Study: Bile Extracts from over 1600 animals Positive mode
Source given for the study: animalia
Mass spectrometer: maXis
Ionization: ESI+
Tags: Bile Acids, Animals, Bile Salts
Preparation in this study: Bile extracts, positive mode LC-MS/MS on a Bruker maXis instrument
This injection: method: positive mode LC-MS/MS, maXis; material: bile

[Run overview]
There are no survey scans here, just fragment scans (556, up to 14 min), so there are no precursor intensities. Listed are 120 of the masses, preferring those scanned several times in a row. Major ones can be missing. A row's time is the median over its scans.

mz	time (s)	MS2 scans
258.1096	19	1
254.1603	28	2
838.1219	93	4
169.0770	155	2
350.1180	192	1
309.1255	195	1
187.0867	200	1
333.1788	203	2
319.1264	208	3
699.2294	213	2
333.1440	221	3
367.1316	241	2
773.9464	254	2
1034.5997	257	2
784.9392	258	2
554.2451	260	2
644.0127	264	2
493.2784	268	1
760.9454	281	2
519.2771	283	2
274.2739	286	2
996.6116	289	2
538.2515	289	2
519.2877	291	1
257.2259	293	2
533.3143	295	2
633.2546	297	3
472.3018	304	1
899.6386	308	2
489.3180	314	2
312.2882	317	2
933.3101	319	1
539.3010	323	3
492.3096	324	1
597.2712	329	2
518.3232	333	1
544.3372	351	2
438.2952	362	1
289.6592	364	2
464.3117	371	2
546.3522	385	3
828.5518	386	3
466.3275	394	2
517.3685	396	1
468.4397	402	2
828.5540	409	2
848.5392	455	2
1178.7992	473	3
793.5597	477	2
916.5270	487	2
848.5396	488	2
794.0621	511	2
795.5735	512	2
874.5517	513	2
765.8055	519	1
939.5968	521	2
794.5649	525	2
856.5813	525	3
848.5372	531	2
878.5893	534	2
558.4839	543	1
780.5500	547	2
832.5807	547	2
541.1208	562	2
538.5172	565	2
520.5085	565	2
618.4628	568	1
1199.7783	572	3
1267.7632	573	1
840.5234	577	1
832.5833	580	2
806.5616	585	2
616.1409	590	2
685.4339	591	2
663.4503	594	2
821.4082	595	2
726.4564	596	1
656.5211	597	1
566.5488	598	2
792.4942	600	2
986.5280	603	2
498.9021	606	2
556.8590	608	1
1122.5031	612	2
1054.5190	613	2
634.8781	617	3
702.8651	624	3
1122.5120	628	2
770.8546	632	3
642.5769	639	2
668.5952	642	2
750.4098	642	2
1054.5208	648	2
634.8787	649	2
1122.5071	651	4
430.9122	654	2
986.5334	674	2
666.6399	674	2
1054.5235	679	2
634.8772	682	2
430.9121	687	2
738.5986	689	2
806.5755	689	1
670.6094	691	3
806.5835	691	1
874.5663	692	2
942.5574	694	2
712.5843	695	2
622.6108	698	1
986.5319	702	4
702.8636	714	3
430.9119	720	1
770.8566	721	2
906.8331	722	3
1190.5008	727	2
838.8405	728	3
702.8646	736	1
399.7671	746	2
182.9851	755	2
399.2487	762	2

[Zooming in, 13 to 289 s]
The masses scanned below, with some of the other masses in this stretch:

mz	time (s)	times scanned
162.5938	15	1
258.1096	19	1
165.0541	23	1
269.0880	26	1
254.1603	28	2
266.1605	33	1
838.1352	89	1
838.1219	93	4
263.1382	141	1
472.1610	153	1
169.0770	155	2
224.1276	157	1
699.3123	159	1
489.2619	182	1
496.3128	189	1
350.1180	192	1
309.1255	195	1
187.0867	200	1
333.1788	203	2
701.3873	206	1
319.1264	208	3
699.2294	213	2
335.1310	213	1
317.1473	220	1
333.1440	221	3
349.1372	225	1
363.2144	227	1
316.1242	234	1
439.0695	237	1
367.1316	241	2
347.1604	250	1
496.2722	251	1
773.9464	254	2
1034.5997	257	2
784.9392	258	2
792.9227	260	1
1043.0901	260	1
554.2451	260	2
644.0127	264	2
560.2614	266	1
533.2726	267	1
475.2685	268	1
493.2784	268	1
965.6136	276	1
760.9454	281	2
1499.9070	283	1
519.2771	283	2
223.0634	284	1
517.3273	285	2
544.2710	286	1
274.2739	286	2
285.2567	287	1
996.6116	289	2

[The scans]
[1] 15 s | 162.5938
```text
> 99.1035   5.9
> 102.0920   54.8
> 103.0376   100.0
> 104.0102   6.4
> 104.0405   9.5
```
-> Unassigned.

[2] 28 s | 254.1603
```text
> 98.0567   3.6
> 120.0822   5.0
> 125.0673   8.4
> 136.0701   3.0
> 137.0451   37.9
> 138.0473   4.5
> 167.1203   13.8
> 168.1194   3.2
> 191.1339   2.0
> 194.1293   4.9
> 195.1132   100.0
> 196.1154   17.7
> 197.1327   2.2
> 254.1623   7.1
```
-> C11H20N5O2+; most likely C11H19N5O2 as [M+H]+. No structure assigned. Estimated probability 0.95. Likely class: Carboxylic acids and derivatives.
Assigned peaks:
  254.1623 = C11H20N5O2+ (precursor)
  195.1132 = C10H15N2O2+ loss of CH5N3
  194.1293 = C10H16N3O+ loss of CH4N2O
  137.0451 = C5H5N4O+
Candidates for C11H19N5O2 [M+H]+, with the chance of each:
  Verpacamide A, NC(N)=NCCCC1NC(=O)C2CCCN2C1=O 0.51
  none of these 0.49

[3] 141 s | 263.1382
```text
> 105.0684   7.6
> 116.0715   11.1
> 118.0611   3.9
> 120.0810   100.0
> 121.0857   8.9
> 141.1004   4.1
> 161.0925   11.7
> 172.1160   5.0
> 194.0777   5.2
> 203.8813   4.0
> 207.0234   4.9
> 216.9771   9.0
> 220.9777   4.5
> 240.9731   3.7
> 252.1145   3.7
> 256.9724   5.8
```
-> C14H19N2O3+; most likely C14H18N2O3 as [M+H]+. No structure assigned. Estimated probability 0.91.
Assigned peaks:
  161.0925 = C6H13N2O3+
  141.1004 = C7H13N2O+
  120.0810 = C8H10N+
  105.0684 = C8H9+

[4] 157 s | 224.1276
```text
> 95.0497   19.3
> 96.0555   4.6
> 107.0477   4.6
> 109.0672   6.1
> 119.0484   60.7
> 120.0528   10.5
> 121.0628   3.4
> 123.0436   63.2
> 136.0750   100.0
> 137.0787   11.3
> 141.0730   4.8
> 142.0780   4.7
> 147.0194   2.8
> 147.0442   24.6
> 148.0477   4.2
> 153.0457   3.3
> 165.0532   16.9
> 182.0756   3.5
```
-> Composition C12H18NO3+; not identified further. Estimated probability 1.00. Likely class: Carboxylic acids and derivatives.
Assigned peaks:
  165.0532 = C9H9O3+ loss of C3H9N
  147.0442 = C9H7O2+
  136.0750 = C8H10NO+ loss of C4H8O2
  123.0436 = C7H7O2+
  119.0484 = C8H7O+
  107.0477 = C7H7O+
  95.0497 = C6H7O+

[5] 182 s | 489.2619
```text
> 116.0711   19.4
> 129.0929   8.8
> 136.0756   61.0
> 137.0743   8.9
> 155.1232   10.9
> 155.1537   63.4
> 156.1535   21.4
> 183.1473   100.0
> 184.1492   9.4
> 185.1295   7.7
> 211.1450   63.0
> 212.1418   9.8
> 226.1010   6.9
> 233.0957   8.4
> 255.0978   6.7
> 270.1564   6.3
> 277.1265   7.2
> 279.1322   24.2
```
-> Small ions: 155.1537 C9H19N2+, 116.0711 C5H10NO2+.

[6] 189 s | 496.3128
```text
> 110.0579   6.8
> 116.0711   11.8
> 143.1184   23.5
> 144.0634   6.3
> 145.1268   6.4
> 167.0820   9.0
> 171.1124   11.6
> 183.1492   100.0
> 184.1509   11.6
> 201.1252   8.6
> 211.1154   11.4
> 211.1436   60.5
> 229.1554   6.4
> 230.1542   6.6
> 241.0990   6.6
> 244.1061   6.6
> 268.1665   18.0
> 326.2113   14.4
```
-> C24H42N5O6+; most likely C24H41N5O6 as [M+H]+. No structure assigned. Estimated probability 0.85. Likely class: Polypeptides. A better scan would help confirm this.
Assigned peaks:
  326.2113 = C21H28NO2+
  244.1061 = C13H14N3O2+
  241.0990 = C19H13+
  230.1542 = C15H20NO+
  211.1436 = C11H19N2O2+
  211.1154 = C8H19O6+
  201.1252 = C14H17O+
  183.1492 = C10H19N2O+
  171.1124 = C8H15N2O2+
  167.0820 = C8H11N2O2+
  143.1184 = C7H15N2O+
  116.0711 = C5H10NO2+

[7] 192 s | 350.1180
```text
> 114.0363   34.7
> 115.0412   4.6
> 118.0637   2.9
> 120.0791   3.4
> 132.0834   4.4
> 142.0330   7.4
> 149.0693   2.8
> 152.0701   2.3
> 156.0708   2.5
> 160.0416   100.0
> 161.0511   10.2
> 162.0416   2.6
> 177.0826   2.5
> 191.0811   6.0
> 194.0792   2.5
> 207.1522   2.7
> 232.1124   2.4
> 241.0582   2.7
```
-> C16H20N3O4S+; most likely C16H19N3O4S as [M+H]+. No structure assigned. Estimated probability 0.92.
Assigned peaks:
  191.0811 = C10H11N2O2+
  160.0416 = C6H10NO2S+
  132.0834 = C6H14NS+
  114.0363 = C5H8NS+

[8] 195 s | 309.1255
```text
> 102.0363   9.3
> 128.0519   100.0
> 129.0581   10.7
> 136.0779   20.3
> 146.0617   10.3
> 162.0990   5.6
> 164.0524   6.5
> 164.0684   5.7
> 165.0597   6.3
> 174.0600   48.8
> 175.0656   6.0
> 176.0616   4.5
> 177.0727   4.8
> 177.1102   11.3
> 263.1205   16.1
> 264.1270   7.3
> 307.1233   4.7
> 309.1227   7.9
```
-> Likely benzylpenilloic acid, CC1(C)SC(CNC(=O)Cc2ccccc2)NC1C(=O)O (C15H20N2O3S, [M+H]+). Estimated probability 0.71. Likely class: Carboxylic acids and derivatives.
Assigned peaks:
  309.1227 = C15H21N2O3S+ (precursor)
  263.1205 = C14H19N2OS+ loss of CH2O2
  177.0727 = C11H13S+
  164.0684 = C9H10NO2+
  164.0524 = C9H10NS+
  146.0617 = C6H12NOS+
  136.0779 = C5H14NOS+
  128.0519 = C6H10NS+
  102.0363 = C4H8NS+
Candidates for C15H20N2O3S [M+H]+, with the chance of each:
  benzylpenilloic acid, CC1(C)SC(CNC(=O)Cc2ccccc2)NC1C(=O)O 0.71
  none of these 0.29

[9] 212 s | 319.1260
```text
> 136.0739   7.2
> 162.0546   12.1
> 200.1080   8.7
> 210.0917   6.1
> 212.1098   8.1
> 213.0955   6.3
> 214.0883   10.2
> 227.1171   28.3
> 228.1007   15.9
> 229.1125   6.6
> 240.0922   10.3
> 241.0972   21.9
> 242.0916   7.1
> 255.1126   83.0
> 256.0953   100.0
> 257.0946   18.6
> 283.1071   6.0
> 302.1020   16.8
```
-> C16H19N2O5+; most likely C16H18N2O5 as [M+H]+. No structure assigned. Estimated probability 0.90.
Assigned peaks:
  302.1020 = C16H16NO5+ loss of NH3
  283.1071 = C16H15N2O3+ loss of 2 H2O
  256.0953 = C15H14NO3+ loss of CH5NO2
  255.1126 = C15H15N2O2+ loss of CH2O2 + H2O
  241.0972 = C14H13N2O2+ loss of C2H6O3
  228.1007 = C14H14NO2+ loss of C2H5NO3
  227.1171 = C14H15N2O+ loss of C2H4O4
  210.0917 = C14H12NO+
  162.0546 = C9H8NO2+
  136.0739 = C8H10NO+

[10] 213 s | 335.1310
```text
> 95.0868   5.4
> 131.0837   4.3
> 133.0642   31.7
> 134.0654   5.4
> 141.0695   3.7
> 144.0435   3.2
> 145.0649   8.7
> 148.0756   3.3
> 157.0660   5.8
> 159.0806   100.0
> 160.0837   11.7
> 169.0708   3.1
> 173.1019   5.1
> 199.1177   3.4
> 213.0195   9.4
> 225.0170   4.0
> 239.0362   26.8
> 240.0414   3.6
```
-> Composition C18H23O4S+; not identified further. Estimated probability 0.93. Likely class: Steroids and steroid derivatives.
Assigned peaks:
  239.0362 = C11H11O4S+ loss of C7H12
  213.0195 = C9H9O4S+
  159.0806 = C11H11O+
  157.0660 = C8H13OS+
  145.0649 = C10H9O+
  133.0642 = C9H9O+
  131.0837 = C10H11+

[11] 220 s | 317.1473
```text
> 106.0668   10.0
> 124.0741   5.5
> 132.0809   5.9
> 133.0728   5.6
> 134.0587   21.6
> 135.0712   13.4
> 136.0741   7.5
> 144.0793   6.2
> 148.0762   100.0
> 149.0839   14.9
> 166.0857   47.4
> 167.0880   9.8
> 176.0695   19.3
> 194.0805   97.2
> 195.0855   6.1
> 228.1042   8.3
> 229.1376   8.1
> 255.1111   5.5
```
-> C17H21N2O4+; most likely C17H20N2O4 as [M+H]+. No structure assigned. Estimated probability 0.83.
Assigned peaks:
  255.1111 = C15H15N2O2+ loss of C2H6O2
  194.0805 = C10H12NO3+
  176.0695 = C10H10NO2+
  166.0857 = C9H12NO2+
  148.0762 = C9H10NO+
  144.0793 = C10H10N+
  136.0741 = C8H10NO+
  134.0587 = C8H8NO+
  132.0809 = C9H10N+
  124.0741 = C7H10NO+
Candidates for C17H20N2O4 [M+H]+, with the chance of each:
  Cc1c(C=O)[nH]c(Cc2[nH]c(C=O)c(C)c2CCC(=O)O)c1C (in silico) 0.13
  Cc1c(C=O)[nH]c(Cc2[nH]c(C=O)c(CCC(=O)O)c2C)c1C (in silico) 0.03
  none of these 0.84

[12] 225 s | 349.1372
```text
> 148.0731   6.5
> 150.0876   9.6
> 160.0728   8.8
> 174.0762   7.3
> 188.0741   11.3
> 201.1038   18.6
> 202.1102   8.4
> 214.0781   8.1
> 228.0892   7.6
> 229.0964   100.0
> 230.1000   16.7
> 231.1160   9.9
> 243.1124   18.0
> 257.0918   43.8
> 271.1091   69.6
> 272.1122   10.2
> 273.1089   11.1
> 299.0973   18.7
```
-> Best ion formula, uncertain: C17H21N2O6+. A better scan would help confirm this. Estimated probability 0.75.
Assigned peaks:
  257.0918 = C14H13N2O3+ loss of C3H8O3
  243.1124 = C14H15N2O2+
  229.0964 = C13H13N2O2+
  174.0762 = C7H12NO4+

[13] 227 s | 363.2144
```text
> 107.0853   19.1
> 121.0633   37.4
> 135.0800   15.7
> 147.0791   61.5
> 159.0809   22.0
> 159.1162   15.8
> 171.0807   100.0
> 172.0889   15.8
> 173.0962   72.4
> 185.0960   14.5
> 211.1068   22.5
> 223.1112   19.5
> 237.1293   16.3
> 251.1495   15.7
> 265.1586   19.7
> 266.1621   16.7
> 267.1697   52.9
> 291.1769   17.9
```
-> C21H31O5+; most likely C21H30O5 as [M+H]+. No structure assigned. Estimated probability 0.77. Likely class: Steroids and steroid derivatives.
Assigned peaks:
  265.1586 = C19H21O+
  185.0960 = C13H13O+
  173.0962 = C12H13O+
  171.0807 = C12H11O+
  159.1162 = C12H15+
  159.0809 = C11H11O+
  147.0791 = C10H11O+
  135.0800 = C9H11O+
  121.0633 = C8H9O+
  107.0853 = C8H11+

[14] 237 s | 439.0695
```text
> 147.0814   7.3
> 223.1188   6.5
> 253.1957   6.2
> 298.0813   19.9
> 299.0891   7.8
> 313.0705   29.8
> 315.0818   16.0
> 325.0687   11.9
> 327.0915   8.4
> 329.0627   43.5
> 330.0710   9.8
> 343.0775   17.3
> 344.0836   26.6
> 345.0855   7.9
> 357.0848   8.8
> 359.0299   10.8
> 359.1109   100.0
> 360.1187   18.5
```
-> C19H19O10S+; most likely C19H18O10S as [M+H]+. No structure assigned. Estimated probability 0.86.
Assigned peaks:
  359.1109 = C19H19O7+ loss of SO3
  343.0775 = C18H15O7+ loss of CH4O3S
  329.0627 = C17H13O7+
  325.0687 = C18H13O6+
  315.0818 = C17H15O6+
  299.0891 = C17H15O5+

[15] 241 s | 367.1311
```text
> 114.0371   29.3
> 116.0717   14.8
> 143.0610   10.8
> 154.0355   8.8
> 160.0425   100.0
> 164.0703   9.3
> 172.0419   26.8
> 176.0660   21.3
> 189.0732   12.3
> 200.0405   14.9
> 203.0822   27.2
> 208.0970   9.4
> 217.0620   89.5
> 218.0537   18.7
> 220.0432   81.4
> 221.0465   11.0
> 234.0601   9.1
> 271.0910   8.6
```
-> C17H23N2O5S+; most likely C17H22N2O5S as [M+H]+. No structure assigned. Estimated probability 0.77.
Assigned peaks:
  271.0910 = C15H15N2OS+
  220.0432 = C11H10NO2S+
  172.0419 = C7H10NO2S+
  164.0703 = C9H10NO2+
  160.0425 = C6H10NO2S+
  143.0610 = C9H7N2+
  114.0371 = C5H8NS+
Candidates for C17H22N2O5S [M+H]+, with the chance of each:
  COC(=O)C(NC(=O)Cc1ccccc1)C1NC(C(=O)O)C(C)(C)S1 0.47
  none of these 0.53

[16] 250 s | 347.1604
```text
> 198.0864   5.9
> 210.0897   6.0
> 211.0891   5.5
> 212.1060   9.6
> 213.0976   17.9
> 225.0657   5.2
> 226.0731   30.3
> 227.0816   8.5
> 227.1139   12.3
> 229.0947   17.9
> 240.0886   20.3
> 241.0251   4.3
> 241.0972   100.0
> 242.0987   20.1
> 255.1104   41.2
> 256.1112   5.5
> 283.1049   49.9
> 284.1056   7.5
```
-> C18H23N2O5+; most likely C18H22N2O5 as [M+H]+. No structure assigned. Estimated probability 0.93.
Assigned peaks:
  283.1049 = C16H15N2O3+
  255.1104 = C15H15N2O2+ loss of C3H8O3
  241.0972 = C14H13N2O2+
  229.0947 = C13H13N2O2+
  227.0816 = C13H11N2O2+
  212.1060 = C14H14NO+
  210.0897 = C14H12NO+

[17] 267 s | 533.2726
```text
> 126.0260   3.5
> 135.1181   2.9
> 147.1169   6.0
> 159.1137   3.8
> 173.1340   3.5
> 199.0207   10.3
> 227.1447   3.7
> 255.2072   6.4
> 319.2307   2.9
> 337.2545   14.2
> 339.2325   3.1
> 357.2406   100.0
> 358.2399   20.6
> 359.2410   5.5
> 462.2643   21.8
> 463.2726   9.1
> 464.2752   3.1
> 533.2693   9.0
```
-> C27H42NaO9+; most likely C27H42O9 as [M+Na]+. No structure assigned. Estimated probability 0.77. Likely class: Steroids and steroid derivatives. A better scan would help confirm this.
Assigned peaks:
  533.2693 = C27H42NaO9+ (precursor)
  337.2545 = C17H37O6+
  147.1169 = C11H15+
Candidates for C27H42O9 [M+Na]+, with the chance of each:
  17alpha-hydroxypregnanolone glucuronide, CC(=O)C1(O)CCC2C3CCC4CC(OC5OC(C(=O)O)C(O)C(O)C5O)CCC4(C)C3CCC21C 0.06
  CC12CCC(O)CC1CCC1C2CCC2(C)C(C(=O)COC3OC(C(=O)O)C(O)C(O)C3O)CCC12 0.04
  none of these 0.90

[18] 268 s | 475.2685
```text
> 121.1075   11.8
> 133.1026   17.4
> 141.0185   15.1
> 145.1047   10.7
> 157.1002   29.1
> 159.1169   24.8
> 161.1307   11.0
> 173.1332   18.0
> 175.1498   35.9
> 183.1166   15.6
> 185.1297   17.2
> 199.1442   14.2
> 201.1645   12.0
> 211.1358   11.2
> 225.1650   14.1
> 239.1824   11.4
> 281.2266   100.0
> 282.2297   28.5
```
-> Best ion formula, uncertain: C27H39O7+. Estimated probability 0.62.
Assigned peaks:
  281.2266 = C21H29+
  201.1645 = C15H21+
  185.1297 = C14H17+
  183.1166 = C14H15+
  161.1307 = C12H17+
  159.1169 = C12H15+
  157.1002 = C12H13+
  141.0185 = C6H5O4+

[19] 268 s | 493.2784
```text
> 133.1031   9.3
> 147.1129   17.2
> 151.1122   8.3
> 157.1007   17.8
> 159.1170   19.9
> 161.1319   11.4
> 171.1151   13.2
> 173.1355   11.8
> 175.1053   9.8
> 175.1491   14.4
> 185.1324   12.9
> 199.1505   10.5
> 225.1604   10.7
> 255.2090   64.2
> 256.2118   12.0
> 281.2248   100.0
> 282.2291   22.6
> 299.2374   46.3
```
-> C27H41O8+; most likely C27H40O8 as [M+H]+. No structure assigned. Estimated probability 0.77.
Assigned peaks:
  299.2374 = C21H31O+
  281.2248 = C21H29+
  255.2090 = C19H27+
  225.1604 = C17H21+
  185.1324 = C14H17+
  171.1151 = C13H15+
  161.1319 = C12H17+
  159.1170 = C12H15+
  157.1007 = C12H13+
  151.1122 = C10H15O+

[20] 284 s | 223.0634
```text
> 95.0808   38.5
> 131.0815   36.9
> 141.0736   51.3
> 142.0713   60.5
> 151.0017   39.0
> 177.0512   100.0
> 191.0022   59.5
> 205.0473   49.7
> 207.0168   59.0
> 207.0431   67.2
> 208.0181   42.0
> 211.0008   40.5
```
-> Composition C8H15O5S+; not identified further. May be an in-source fragment. Much of the strong signal is not assigned to this ion.

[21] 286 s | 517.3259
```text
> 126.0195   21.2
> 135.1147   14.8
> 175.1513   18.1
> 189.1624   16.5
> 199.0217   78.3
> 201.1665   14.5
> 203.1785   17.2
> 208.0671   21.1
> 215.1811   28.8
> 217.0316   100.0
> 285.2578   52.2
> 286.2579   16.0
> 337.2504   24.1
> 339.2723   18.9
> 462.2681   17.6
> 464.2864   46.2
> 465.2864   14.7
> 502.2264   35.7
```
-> Tentatively Taurochenodeoxycholic acid, CC(CCC(=O)NCCS(=O)(=O)O)C1CCC2C3C(O)CC4CC(O)CCC4(C)C3CCC12C or a related isomer (C26H45NO6S, [M+NH4]+). A better scan would help confirm this. Estimated probability 0.53.
Assigned peaks:
  339.2723 = C21H39OS+
  217.0316 = C12H9O2S+
  215.1811 = C13H27S+
  203.1785 = C15H23+
  201.1665 = C12H25S+
  189.1624 = C14H21+
  175.1513 = C10H23S+
  135.1147 = C10H15+

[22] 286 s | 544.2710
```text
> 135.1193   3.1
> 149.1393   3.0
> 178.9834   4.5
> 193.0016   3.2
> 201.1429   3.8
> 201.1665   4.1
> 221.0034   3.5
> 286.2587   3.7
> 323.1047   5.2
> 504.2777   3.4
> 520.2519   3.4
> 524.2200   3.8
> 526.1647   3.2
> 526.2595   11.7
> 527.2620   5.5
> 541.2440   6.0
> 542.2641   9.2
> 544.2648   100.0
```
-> Mass differences fit H2O to 526.2595. Small ions: 149.1393 C5H17N4O+.

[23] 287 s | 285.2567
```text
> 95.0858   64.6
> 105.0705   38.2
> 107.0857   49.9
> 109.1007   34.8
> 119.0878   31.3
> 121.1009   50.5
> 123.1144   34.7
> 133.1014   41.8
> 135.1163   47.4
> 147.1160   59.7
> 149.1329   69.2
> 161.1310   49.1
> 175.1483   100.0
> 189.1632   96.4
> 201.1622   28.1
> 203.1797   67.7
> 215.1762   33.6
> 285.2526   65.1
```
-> Tentative formulas, best first: C21H33+ 0.80. Under C21H33+: assigned ions: 215.1762 C16H23+, 203.1797 C15H23+, 201.1622 C15H21+, 189.1632 C14H21+, 175.1483 C13H19+, 161.1310 C12H17+, 149.1329 C11H17+, 147.1160 C11H15+, 135.1163 C10H15+, 133.1014 C10H13+, 121.1009 C9H13+, 109.1007 C8H13+, 107.0857 C8H11+, 105.0705 C8H9+, 95.0858 C7H11+.

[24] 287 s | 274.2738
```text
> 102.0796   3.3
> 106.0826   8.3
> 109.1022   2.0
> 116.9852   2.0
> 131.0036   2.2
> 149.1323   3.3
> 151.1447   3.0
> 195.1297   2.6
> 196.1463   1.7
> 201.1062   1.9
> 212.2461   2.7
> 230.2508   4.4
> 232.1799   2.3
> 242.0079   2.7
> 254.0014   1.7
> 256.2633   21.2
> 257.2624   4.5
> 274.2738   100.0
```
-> Best ion formula, uncertain: C16H36NO2+.

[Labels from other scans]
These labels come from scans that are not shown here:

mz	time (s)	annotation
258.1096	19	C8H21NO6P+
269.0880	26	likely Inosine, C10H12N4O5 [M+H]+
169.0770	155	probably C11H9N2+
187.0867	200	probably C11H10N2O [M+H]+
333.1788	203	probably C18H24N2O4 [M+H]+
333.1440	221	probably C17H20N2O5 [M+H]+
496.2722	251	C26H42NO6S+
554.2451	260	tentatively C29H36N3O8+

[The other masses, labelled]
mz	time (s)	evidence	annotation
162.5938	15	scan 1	unlabelled
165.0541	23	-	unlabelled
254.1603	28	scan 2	probably C11H19N5O2 [M+H]+
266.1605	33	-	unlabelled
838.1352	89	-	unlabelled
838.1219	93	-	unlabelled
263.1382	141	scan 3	probably C14H18N2O3 [M+H]+
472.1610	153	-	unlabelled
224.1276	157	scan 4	C12H18NO3+
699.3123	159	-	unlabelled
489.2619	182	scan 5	unlabelled
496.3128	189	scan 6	probably C24H41N5O6 [M+H]+
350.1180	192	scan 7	probably C16H19N3O4S [M+H]+
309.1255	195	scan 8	likely benzylpenilloic acid, C15H20N2O3S [M+H]+
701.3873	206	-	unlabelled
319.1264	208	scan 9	probably C16H18N2O5 [M+H]+
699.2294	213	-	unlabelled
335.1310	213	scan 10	C18H23O4S+
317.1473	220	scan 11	probably C17H20N2O4 [M+H]+
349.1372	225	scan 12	tentatively C17H21N2O6+
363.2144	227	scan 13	probably C21H30O5 [M+H]+
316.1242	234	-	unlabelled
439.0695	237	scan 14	probably C19H18O10S [M+H]+
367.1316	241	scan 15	probably C17H22N2O5S [M+H]+
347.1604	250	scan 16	probably C18H22N2O5 [M+H]+
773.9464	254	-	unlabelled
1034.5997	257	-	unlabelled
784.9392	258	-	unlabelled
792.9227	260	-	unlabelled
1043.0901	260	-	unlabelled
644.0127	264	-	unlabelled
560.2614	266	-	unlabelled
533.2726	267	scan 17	probably C27H42O9 [M+Na]+
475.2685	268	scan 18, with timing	probably [M+H-H2O]+ of the molecule that gives 493.2784 (C27H40O8)
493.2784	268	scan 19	probably C27H40O8 [M+H]+
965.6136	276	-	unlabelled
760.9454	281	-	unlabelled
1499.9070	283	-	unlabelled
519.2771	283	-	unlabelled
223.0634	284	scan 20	probably C8H15O5S+ (the spectrum may be mixed)
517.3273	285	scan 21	tentatively Taurochenodeoxycholic acid or an isomer, C26H45NO6S [M+NH4]+
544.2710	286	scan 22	unlabelled
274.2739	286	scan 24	tentatively C16H36NO2+
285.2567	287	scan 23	unlabelled
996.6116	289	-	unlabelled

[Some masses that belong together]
- At 268 s, 2 masses probably come from one molecule, C27H40O8: 493.2784 [M+H]+ and 475.2685 [M+H-H2O]+.